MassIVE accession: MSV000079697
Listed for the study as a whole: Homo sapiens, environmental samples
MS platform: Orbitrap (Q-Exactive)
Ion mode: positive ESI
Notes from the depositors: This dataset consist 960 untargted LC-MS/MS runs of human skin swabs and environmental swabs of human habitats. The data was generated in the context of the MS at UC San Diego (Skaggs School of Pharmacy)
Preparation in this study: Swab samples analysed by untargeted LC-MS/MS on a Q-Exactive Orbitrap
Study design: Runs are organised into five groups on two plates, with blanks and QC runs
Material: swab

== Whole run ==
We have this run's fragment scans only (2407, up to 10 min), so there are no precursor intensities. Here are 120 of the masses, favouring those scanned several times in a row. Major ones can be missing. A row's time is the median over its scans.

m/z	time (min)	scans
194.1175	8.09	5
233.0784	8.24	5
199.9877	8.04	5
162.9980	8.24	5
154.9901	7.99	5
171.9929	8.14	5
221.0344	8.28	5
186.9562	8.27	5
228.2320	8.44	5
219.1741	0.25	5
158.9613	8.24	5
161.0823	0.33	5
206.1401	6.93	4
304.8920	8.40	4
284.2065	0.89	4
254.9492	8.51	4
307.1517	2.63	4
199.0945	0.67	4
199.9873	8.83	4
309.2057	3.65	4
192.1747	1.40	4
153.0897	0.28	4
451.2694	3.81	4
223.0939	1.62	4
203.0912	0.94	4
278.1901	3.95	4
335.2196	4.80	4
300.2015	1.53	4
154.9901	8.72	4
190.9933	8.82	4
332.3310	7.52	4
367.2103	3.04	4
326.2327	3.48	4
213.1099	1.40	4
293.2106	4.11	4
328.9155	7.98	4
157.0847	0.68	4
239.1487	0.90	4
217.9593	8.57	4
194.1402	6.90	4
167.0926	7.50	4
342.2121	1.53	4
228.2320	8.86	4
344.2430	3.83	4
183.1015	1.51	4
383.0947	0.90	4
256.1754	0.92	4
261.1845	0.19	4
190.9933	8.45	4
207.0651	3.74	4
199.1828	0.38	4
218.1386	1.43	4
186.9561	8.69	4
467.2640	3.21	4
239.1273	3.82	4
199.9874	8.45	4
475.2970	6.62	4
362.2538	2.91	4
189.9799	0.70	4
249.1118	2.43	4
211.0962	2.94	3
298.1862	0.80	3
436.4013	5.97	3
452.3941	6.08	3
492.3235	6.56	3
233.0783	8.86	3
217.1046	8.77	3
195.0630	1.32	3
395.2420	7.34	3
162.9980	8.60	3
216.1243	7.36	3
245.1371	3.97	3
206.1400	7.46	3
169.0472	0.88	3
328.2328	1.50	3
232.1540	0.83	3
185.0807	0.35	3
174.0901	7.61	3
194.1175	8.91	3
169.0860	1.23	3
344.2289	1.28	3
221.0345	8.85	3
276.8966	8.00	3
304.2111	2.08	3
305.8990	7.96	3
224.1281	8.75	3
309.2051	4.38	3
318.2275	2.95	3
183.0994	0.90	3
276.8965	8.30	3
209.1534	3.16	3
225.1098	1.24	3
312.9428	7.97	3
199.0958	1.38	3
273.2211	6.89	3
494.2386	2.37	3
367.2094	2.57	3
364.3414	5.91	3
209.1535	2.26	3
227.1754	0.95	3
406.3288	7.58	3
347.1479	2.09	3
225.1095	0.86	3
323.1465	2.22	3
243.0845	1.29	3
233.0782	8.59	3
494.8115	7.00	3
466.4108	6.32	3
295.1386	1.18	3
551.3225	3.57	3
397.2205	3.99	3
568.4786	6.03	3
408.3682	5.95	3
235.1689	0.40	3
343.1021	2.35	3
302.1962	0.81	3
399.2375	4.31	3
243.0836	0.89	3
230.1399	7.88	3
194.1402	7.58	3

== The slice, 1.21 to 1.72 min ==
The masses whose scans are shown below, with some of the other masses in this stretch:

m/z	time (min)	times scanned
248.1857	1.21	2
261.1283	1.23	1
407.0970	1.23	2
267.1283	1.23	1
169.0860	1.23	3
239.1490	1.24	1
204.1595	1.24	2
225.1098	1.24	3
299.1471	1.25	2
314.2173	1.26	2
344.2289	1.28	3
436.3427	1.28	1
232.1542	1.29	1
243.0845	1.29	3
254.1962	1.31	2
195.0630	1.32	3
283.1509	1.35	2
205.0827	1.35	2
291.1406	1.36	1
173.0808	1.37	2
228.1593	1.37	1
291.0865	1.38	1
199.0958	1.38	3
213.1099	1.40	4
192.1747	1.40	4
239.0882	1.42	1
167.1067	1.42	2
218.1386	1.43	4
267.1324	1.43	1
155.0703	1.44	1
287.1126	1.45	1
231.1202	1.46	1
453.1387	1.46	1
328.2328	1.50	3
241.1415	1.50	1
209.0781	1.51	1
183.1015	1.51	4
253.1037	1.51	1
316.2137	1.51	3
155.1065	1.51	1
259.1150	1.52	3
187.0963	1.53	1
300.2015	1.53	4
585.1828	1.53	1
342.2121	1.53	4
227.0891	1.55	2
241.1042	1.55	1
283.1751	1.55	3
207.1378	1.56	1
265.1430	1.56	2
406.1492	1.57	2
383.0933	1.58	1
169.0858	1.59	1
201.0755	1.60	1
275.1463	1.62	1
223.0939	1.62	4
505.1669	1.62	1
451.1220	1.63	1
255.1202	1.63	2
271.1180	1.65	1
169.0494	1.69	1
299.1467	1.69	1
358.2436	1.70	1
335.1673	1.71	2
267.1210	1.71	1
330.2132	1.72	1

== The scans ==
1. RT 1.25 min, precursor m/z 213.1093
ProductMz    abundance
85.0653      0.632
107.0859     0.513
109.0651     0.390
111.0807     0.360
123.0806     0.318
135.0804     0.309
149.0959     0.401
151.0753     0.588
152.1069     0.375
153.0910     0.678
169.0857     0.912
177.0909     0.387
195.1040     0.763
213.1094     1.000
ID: Fragments with one fitting formula: 85.0653 C5H9O+.

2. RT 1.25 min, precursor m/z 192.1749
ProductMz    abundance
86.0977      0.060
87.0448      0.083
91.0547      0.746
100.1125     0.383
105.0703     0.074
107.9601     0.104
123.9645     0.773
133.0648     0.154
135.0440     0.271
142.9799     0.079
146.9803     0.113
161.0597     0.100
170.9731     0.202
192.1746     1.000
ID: Tentative composition C13H22N+. This spectrum alone may not be enough to confirm it.

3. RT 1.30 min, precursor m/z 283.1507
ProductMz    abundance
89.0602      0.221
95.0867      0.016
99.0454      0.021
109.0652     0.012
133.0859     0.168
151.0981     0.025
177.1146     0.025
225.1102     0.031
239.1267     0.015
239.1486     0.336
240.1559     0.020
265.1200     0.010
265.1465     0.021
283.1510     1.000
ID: Tentative composition C13H24NaO5+. This scan alone may not settle the call.
Peaks: 89.0602: C4H9O2+ | 133.0859: C6H13O3+ | 225.1102: C10H18NaO4+ (C3H6O lost) | 239.1267: C11H20NaO4+ (C2H4O lost) | 283.1510: precursor

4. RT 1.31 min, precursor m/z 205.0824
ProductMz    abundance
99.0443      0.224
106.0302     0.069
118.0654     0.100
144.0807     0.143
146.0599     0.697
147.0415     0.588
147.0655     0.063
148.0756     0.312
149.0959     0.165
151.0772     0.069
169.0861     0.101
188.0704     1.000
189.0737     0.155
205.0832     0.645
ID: Tentative composition C10H14NaO3+. Some main peaks are unassigned, so the spectrum may be mixed.

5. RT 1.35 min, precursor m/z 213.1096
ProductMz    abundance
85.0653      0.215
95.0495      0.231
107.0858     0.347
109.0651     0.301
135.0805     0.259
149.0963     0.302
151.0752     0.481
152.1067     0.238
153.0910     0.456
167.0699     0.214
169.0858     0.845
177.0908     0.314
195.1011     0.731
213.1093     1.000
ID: Tentative composition C9H18NaO4+. This spectrum alone may not be enough to confirm it.

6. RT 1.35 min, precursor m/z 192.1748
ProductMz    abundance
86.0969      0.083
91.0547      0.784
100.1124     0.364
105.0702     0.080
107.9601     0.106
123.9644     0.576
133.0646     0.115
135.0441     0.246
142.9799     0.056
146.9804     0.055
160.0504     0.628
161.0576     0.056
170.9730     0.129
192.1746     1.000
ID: Tentative composition C13H22N+. This spectrum alone may not be enough to confirm it.

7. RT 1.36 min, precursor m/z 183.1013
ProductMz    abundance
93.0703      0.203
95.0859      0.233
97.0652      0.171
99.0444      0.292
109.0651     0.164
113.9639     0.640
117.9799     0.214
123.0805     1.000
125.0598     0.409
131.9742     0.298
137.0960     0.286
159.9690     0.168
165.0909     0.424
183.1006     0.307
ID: Ion C10H15O3+, likely [M+H]+ of C10H14O3; structure open.
Peaks: 93.0703: C7H9+ (C3H6O3 lost) | 95.0859: C7H11+ (C3H4O3 lost) | 97.0652: C6H9O+ (C4H6O2 lost) | 99.0444: C5H7O2+ (C5H8O lost) | 109.0651: C7H9O+ (C3H6O2 lost) | 125.0598: C7H9O2+ (C3H6O lost) | 137.0960: C9H13O+ (CH2O2 lost) | 165.0909: C10H13O2+ (H2O lost) | 183.1006: precursor

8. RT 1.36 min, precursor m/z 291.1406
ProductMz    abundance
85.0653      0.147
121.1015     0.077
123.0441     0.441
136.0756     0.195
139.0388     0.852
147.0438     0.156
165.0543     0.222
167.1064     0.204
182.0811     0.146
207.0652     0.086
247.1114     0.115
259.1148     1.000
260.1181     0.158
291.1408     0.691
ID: Tentative composition C11H24NaO7+. Another ion of the same compound would help confirm this.
Peaks: 85.0653: C5H9O+ | 121.1015: C9H13+ | 123.0441: C7H7O2+ | 139.0388: C7H7O3+ | 167.1064: C10H15O2+ | 259.1148: C10H20NaO6+ (CH4O lost) | 291.1408: precursor

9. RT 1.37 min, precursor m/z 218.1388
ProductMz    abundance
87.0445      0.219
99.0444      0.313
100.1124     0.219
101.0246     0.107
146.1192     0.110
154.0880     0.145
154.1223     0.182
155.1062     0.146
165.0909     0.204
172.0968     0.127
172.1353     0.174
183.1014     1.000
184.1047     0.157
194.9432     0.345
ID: Ion formula C10H20NO4+; adduct and structure open. This scan alone may not settle the call.
Peaks: 87.0445: C4H7O2+ | 99.0444: C5H7O2+ | 154.1223: C9H16NO+ (CH2O2 + H2O lost) | 155.1062: C9H15O2+ (CH5NO2 lost) | 165.0909: C10H13O2+ (2 H2O + NH3 lost) | 172.0968: C8H14NO3+ (C2H6O lost) | 183.1014: C10H15O3+ (H2O + NH3 lost)

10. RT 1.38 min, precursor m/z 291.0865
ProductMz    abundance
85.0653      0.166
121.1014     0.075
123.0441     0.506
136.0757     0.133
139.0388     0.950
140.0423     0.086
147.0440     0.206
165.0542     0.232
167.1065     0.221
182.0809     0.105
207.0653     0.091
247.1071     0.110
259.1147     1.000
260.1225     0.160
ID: Likely epicatechin, Oc1cc(O)c2c(c1)OC(c1ccc(O)c(O)c1)C(O)C2 (C15H14O6, [M+H]+). Likely class: Flavonoids.
Structure candidates for C15H14O6 [M+H]+, most likely first: 79% epicatechin, Oc1cc(O)c2c(c1)OC(c1ccc(O)c(O)c1)C(O)C2 | 3% Oc1cc(O)c(CC2OC2c2ccc(O)c(O)c2)c(O)c1 | 18% not listed
Peaks: 85.0653: C5H9O+ | 123.0441: C7H7O2+ | 139.0388: C7H7O3+ | 147.0440: C9H7O2+ | 165.0542: C9H9O3+ | 207.0653: C11H11O4+ (C4H4O2 lost)

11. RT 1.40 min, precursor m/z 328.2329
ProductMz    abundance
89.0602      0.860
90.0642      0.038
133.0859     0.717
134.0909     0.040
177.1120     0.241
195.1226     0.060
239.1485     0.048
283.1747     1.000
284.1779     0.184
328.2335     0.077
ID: Tentatively CCOCCOCCOCCOCCOCCOCCO (C14H30O7, [M+NH4]+). Likely class: Organooxygen compounds.
Structure candidates for C14H30O7 [M+NH4]+, most likely first: 62% CCOCCOCCOCCOCCOCCOCCO | 38% not listed
Peaks: 89.0602: C4H9O2+ | 133.0859: C6H13O3+ | 177.1120: C8H17O4+ | 195.1226: C8H19O5+ | 239.1485: C10H23O6+ (C4H11NO lost) | 283.1747: C12H27O7+ (C2H7N lost) | 328.2335: precursor

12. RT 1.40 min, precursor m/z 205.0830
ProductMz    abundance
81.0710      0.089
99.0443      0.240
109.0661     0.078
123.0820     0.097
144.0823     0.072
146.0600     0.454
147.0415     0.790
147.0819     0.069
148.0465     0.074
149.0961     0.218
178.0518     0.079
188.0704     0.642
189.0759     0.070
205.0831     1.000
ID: Tentative composition C10H14NaO3+.

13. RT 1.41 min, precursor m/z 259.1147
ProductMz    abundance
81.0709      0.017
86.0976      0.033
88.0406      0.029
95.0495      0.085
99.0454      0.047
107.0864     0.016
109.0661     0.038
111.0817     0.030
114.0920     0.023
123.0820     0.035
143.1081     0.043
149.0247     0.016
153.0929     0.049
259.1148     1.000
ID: Fragments with one fitting formula: 107.0864 C8H11+, 95.0495 C6H7O+.

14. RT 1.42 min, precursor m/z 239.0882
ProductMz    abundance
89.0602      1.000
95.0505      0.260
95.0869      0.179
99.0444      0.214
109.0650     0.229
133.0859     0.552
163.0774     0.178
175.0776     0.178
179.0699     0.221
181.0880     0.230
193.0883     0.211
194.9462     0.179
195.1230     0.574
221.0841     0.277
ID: Fragments with one fitting formula: 109.0650 C7H9O+, 99.0444 C5H7O2+, 89.0602 C4H9O2+. Often a marker: 89.0602 (polyethylene glycol unit); isomers are possible.

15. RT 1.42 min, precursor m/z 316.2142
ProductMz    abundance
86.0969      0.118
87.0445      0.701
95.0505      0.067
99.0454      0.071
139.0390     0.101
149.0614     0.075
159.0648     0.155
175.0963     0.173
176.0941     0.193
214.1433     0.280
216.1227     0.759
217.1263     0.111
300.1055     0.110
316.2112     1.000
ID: Fragments with one fitting formula: 87.0445 C4H7O2+, 86.0969 C5H12N+. Often a marker: 86.0969 (leucine or isoleucine immonium); isomers are possible.

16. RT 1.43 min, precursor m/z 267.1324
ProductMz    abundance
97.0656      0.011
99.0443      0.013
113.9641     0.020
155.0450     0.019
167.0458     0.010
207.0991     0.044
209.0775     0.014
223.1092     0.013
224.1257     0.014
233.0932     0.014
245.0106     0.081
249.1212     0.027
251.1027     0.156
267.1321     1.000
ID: Fragments with one fitting formula: 155.0450 C6H7N2O3+, 99.0443 C5H7O2+, 97.0656 C6H9O+.

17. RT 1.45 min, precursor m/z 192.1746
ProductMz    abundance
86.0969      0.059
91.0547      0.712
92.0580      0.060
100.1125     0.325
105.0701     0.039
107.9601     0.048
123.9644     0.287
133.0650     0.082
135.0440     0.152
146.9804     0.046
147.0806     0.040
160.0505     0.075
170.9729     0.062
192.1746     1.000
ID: Tentatively Benzyl-triethylammonium, CC[N+](CC)(CC)Cc1ccccc1 (C13H22N, [M]+). This spectrum alone may not be enough to confirm it.
Structure candidates for C13H22N [M]+, most likely first: 50% Benzyl-triethylammonium, CC[N+](CC)(CC)Cc1ccccc1 | 50% not listed
Peaks: 86.0969: C5H12N+ | 91.0547: C7H7+ | 100.1125: C6H14N+ (C7H8 lost) | 105.0701: C8H9+ (C5H13N lost) | 192.1746: precursor

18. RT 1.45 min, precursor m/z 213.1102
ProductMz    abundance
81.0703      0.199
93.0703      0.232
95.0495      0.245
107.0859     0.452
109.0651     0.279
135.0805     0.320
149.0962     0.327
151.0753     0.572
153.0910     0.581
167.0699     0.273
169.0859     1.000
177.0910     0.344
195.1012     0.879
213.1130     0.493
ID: Losses from the precursor: H2O to 195.1012, C2H6O to 167.0699.

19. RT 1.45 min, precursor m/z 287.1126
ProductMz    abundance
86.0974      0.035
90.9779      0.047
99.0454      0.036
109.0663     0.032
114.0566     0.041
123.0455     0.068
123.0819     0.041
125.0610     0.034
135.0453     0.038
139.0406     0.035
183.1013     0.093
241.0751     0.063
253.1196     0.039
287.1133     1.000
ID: Losses from the precursor: C6H10O5 to 125.0610.

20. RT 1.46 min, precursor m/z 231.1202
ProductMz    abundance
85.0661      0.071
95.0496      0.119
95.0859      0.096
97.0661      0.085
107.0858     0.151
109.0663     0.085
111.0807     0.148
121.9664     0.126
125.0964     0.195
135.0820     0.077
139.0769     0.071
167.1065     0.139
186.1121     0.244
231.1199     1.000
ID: Ion formula C9H20NaO5+; adduct and structure open. Another ion of the same compound would help confirm this.

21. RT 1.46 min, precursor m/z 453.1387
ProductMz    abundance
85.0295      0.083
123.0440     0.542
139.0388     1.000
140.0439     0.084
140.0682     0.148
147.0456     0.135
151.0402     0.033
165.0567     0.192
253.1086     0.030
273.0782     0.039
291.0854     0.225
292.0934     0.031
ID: [M+H]+ of C21H24O11; a weak lead is Catechin-5-O-glucoside, OCC1OC(Oc2cc(O)cc3c2CC(O)C(c2ccc(O)c(O)c2)O3)C(O)C(O)C1O or something close to it. Likely class: Flavonoids. This scan alone may not settle the call.
Structure candidates for C21H24O11 [M+H]+, most likely first: 16% Catechin-5-O-glucoside, OCC1OC(Oc2cc(O)cc3c2CC(O)C(c2ccc(O)c(O)c2)O3)C(O)C(O)C1O | 15% Catechin 7-O-glucopyranoside, OCC1OC(Oc2cc(O)c3c(c2)OC(c2ccc(O)c(O)c2)C(O)C3)C(O)C(O)C1O | 6% Catechin 3-O-glucose, OCC1OC(OC2Cc3c(O)cc(O)cc3OC2c2ccc(O)c(O)c2)C(O)C(O)C1O | 4% OCC1OC(CO)(OC2Cc3c(O)cc(O)cc3OC2c2ccc(O)c(O)c2)C(O)C1O | 4% Catechin 3'-glucoside, OCC1OC(Oc2cc(C3Oc4cc(O)cc(O)c4CC3O)ccc2O)C(O)C(O)C1O | 55% not listed
Peaks: 85.0295: C4H5O2+ | 123.0440: C7H7O2+ | 139.0388: C7H7O3+ | 291.0854: C15H15O6+

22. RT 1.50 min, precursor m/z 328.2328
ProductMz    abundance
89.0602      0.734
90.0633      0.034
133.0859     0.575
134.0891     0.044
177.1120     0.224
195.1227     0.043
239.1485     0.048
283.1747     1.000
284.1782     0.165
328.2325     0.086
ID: Tentatively CCOCCOCCOCCOCCOCCOCCO (C14H30O7, [M+NH4]+). Likely class: Organooxygen compounds.
Structure candidates for C14H30O7 [M+NH4]+, most likely first: 62% CCOCCOCCOCCOCCOCCOCCO | 38% not listed
Peaks: 89.0602: C4H9O2+ | 133.0859: C6H13O3+ | 177.1120: C8H17O4+ | 195.1227: C8H19O5+ | 239.1485: C10H23O6+ (C4H11NO lost) | 283.1747: C12H27O7+ (C2H7N lost) | 328.2325: precursor

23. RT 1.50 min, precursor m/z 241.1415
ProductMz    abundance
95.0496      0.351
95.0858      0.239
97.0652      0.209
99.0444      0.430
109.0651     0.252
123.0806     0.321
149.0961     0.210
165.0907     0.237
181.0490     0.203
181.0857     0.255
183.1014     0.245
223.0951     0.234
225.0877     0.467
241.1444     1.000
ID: No annotation.

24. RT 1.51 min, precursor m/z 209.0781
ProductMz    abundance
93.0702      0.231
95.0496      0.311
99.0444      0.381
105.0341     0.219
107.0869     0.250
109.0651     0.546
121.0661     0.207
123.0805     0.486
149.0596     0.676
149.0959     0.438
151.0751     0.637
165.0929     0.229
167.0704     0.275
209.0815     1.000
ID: Fragments with one fitting formula: 109.0651 C7H9O+, 99.0444 C5H7O2+, 95.0496 C6H7O+, 93.0702 C7H9+.

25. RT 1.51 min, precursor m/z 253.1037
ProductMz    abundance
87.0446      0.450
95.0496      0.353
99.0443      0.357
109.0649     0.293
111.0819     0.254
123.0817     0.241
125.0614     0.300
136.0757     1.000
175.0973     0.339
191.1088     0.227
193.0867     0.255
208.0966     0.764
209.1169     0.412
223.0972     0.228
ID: Fragments with one fitting formula: 109.0649 C7H9O+, 99.0443 C5H7O2+, 95.0496 C6H7O+, 87.0446 C4H7O2+.

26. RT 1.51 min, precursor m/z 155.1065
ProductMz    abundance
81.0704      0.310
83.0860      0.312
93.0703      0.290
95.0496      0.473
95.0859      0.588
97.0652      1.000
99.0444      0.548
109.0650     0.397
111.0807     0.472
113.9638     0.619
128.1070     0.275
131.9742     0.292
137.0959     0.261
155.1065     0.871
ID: Ion C9H15O2+, likely [M+H]+ of C9H14O2; structure open.
Peaks: 81.0704: C6H9+ (C3H6O2 lost) | 83.0860: C6H11+ (C3H4O2 lost) | 93.0703: C7H9+ (C2H6O2 lost) | 95.0496: C6H7O+ (C3H8O lost) | 95.0859: C7H11+ (C2H4O2 lost) | 97.0652: C6H9O+ (C3H6O lost) | 99.0444: C5H7O2+ (C4H8 lost) | 109.0650: C7H9O+ (C2H6O lost) | 111.0807: C7H11O+ (C2H4O lost) | 137.0959: C9H13O+ (H2O lost) | 155.1065: precursor

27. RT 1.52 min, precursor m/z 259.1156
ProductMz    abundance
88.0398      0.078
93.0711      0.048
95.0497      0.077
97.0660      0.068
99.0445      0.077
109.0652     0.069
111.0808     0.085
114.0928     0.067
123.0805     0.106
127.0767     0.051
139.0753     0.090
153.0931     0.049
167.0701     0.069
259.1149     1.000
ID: Fragments with one fitting formula: 109.0652 C7H9O+, 95.0497 C6H7O+, 88.0398 C3H6NO2+.

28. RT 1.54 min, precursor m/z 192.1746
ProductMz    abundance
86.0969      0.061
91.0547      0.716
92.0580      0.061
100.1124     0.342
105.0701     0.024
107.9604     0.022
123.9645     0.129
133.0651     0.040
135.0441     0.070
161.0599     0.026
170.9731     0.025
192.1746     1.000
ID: Tentatively Benzyl-triethylammonium, CC[N+](CC)(CC)Cc1ccccc1 (C13H22N, [M]+). This spectrum alone may not be enough to confirm it.
Structure candidates for C13H22N [M]+, most likely first: 50% Benzyl-triethylammonium, CC[N+](CC)(CC)Cc1ccccc1 | 50% not listed
Peaks: 86.0969: C5H12N+ | 91.0547: C7H7+ | 100.1124: C6H14N+ (C7H8 lost) | 192.1746: precursor

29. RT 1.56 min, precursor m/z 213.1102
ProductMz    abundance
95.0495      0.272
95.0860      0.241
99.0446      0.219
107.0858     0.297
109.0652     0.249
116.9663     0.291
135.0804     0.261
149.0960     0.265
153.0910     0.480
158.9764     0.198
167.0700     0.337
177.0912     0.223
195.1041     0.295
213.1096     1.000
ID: Tentative composition C9H18NaO4+. This spectrum alone may not be enough to confirm it.

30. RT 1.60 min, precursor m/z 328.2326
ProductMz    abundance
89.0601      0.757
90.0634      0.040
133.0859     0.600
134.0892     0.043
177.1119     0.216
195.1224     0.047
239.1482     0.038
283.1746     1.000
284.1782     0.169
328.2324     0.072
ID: Tentatively CCOCCOCCOCCOCCOCCOCCO (C14H30O7, [M+NH4]+). Likely class: Organooxygen compounds.
Structure candidates for C14H30O7 [M+NH4]+, most likely first: 62% CCOCCOCCOCCOCCOCCOCCO | 38% not listed
Peaks: 89.0601: C4H9O2+ | 133.0859: C6H13O3+ | 177.1119: C8H17O4+ | 195.1224: C8H19O5+ | 283.1746: C12H27O7+ (C2H7N lost) | 328.2324: precursor

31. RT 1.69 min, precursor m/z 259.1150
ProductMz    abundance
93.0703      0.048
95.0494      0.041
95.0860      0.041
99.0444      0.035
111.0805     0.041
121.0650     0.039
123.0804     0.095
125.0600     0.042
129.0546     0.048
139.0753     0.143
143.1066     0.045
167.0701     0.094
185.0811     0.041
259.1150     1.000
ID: Fragments with one fitting formula: 121.0650 C8H9O+, 95.0860 C7H11+, 95.0494 C6H7O+, 93.0703 C7H9+.

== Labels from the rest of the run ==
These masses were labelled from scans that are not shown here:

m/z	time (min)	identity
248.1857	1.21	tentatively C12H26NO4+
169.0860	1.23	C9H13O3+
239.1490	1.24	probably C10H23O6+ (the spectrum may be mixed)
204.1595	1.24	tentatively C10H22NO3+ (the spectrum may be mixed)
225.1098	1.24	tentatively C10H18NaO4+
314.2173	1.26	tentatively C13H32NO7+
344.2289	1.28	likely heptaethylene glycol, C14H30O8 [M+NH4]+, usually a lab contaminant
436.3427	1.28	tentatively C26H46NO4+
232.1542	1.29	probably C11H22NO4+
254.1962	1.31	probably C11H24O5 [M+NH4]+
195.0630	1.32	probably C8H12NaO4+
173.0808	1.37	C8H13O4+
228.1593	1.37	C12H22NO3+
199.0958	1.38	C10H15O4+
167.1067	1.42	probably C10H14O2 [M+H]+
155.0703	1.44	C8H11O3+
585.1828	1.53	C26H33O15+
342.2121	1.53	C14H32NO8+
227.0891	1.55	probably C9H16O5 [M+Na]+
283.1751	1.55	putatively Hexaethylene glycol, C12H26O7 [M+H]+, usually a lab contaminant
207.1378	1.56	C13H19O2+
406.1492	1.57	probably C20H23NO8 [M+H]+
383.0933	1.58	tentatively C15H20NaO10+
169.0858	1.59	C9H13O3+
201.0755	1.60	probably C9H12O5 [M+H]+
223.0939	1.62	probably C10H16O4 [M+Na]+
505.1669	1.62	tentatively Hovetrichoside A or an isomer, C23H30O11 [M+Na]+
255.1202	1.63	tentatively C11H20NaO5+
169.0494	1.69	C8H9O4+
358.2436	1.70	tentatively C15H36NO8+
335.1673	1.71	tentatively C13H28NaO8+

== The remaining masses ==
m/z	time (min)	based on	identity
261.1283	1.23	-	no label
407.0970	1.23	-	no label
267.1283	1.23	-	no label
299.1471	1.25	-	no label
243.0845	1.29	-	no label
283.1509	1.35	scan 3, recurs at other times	tentatively C13H24NaO5+ (perhaps background, or a peak's tail)
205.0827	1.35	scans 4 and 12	tentatively C10H14NaO3+ (the spectrum may be mixed)
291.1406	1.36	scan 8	tentatively C11H24NaO7+
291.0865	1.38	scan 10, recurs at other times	likely epicatechin, C15H14O6 [M+H]+ (perhaps background, or a peak's tail)
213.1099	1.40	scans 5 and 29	tentatively C9H18NaO4+
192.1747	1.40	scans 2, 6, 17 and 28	tentatively Benzyl-triethylammonium, C13H22N [M]+, usually a lab contaminant
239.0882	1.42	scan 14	no label
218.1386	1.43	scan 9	probably C10H20NO4+
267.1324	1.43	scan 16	no label
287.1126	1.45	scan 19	no label
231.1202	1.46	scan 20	probably C9H20NaO5+
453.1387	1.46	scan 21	tentatively Catechin-5-O-glucoside or an isomer, C21H24O11 [M+H]+
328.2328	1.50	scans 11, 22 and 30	tentatively CCOCCOCCOCCOCCOCCOCCO, C14H30O7 [M+NH4]+, usually a lab contaminant
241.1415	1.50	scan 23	no label
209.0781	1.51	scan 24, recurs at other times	no label (perhaps background, or a peak's tail)
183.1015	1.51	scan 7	probably C10H14O3 [M+H]+
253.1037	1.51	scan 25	no label
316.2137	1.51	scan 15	no label
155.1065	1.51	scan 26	probably C9H14O2 [M+H]+
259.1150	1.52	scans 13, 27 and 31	no label
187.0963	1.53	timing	probably [M+H-H2O]+ of the molecule that gives 227.0891 (C9H16O5)
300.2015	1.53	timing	probably [M+NH4]+ of the molecule that gives 283.1751 (putatively Hexaethylene glycol), usually a lab contaminant
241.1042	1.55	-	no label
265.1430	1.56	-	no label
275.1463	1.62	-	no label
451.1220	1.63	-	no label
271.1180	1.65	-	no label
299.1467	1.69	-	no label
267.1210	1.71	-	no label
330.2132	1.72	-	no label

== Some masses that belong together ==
- At 1.55 min, 2 masses probably come from one molecule, C9H16O5: 227.0891 [M+Na]+ and 187.0963 [M+H-H2O]+.
- At 1.55 min, 2 masses probably come from one molecule, putatively Hexaethylene glycol (C12H26O7), usually a lab contaminant: 283.1751 [M+H]+ and 300.2015 [M+NH4]+.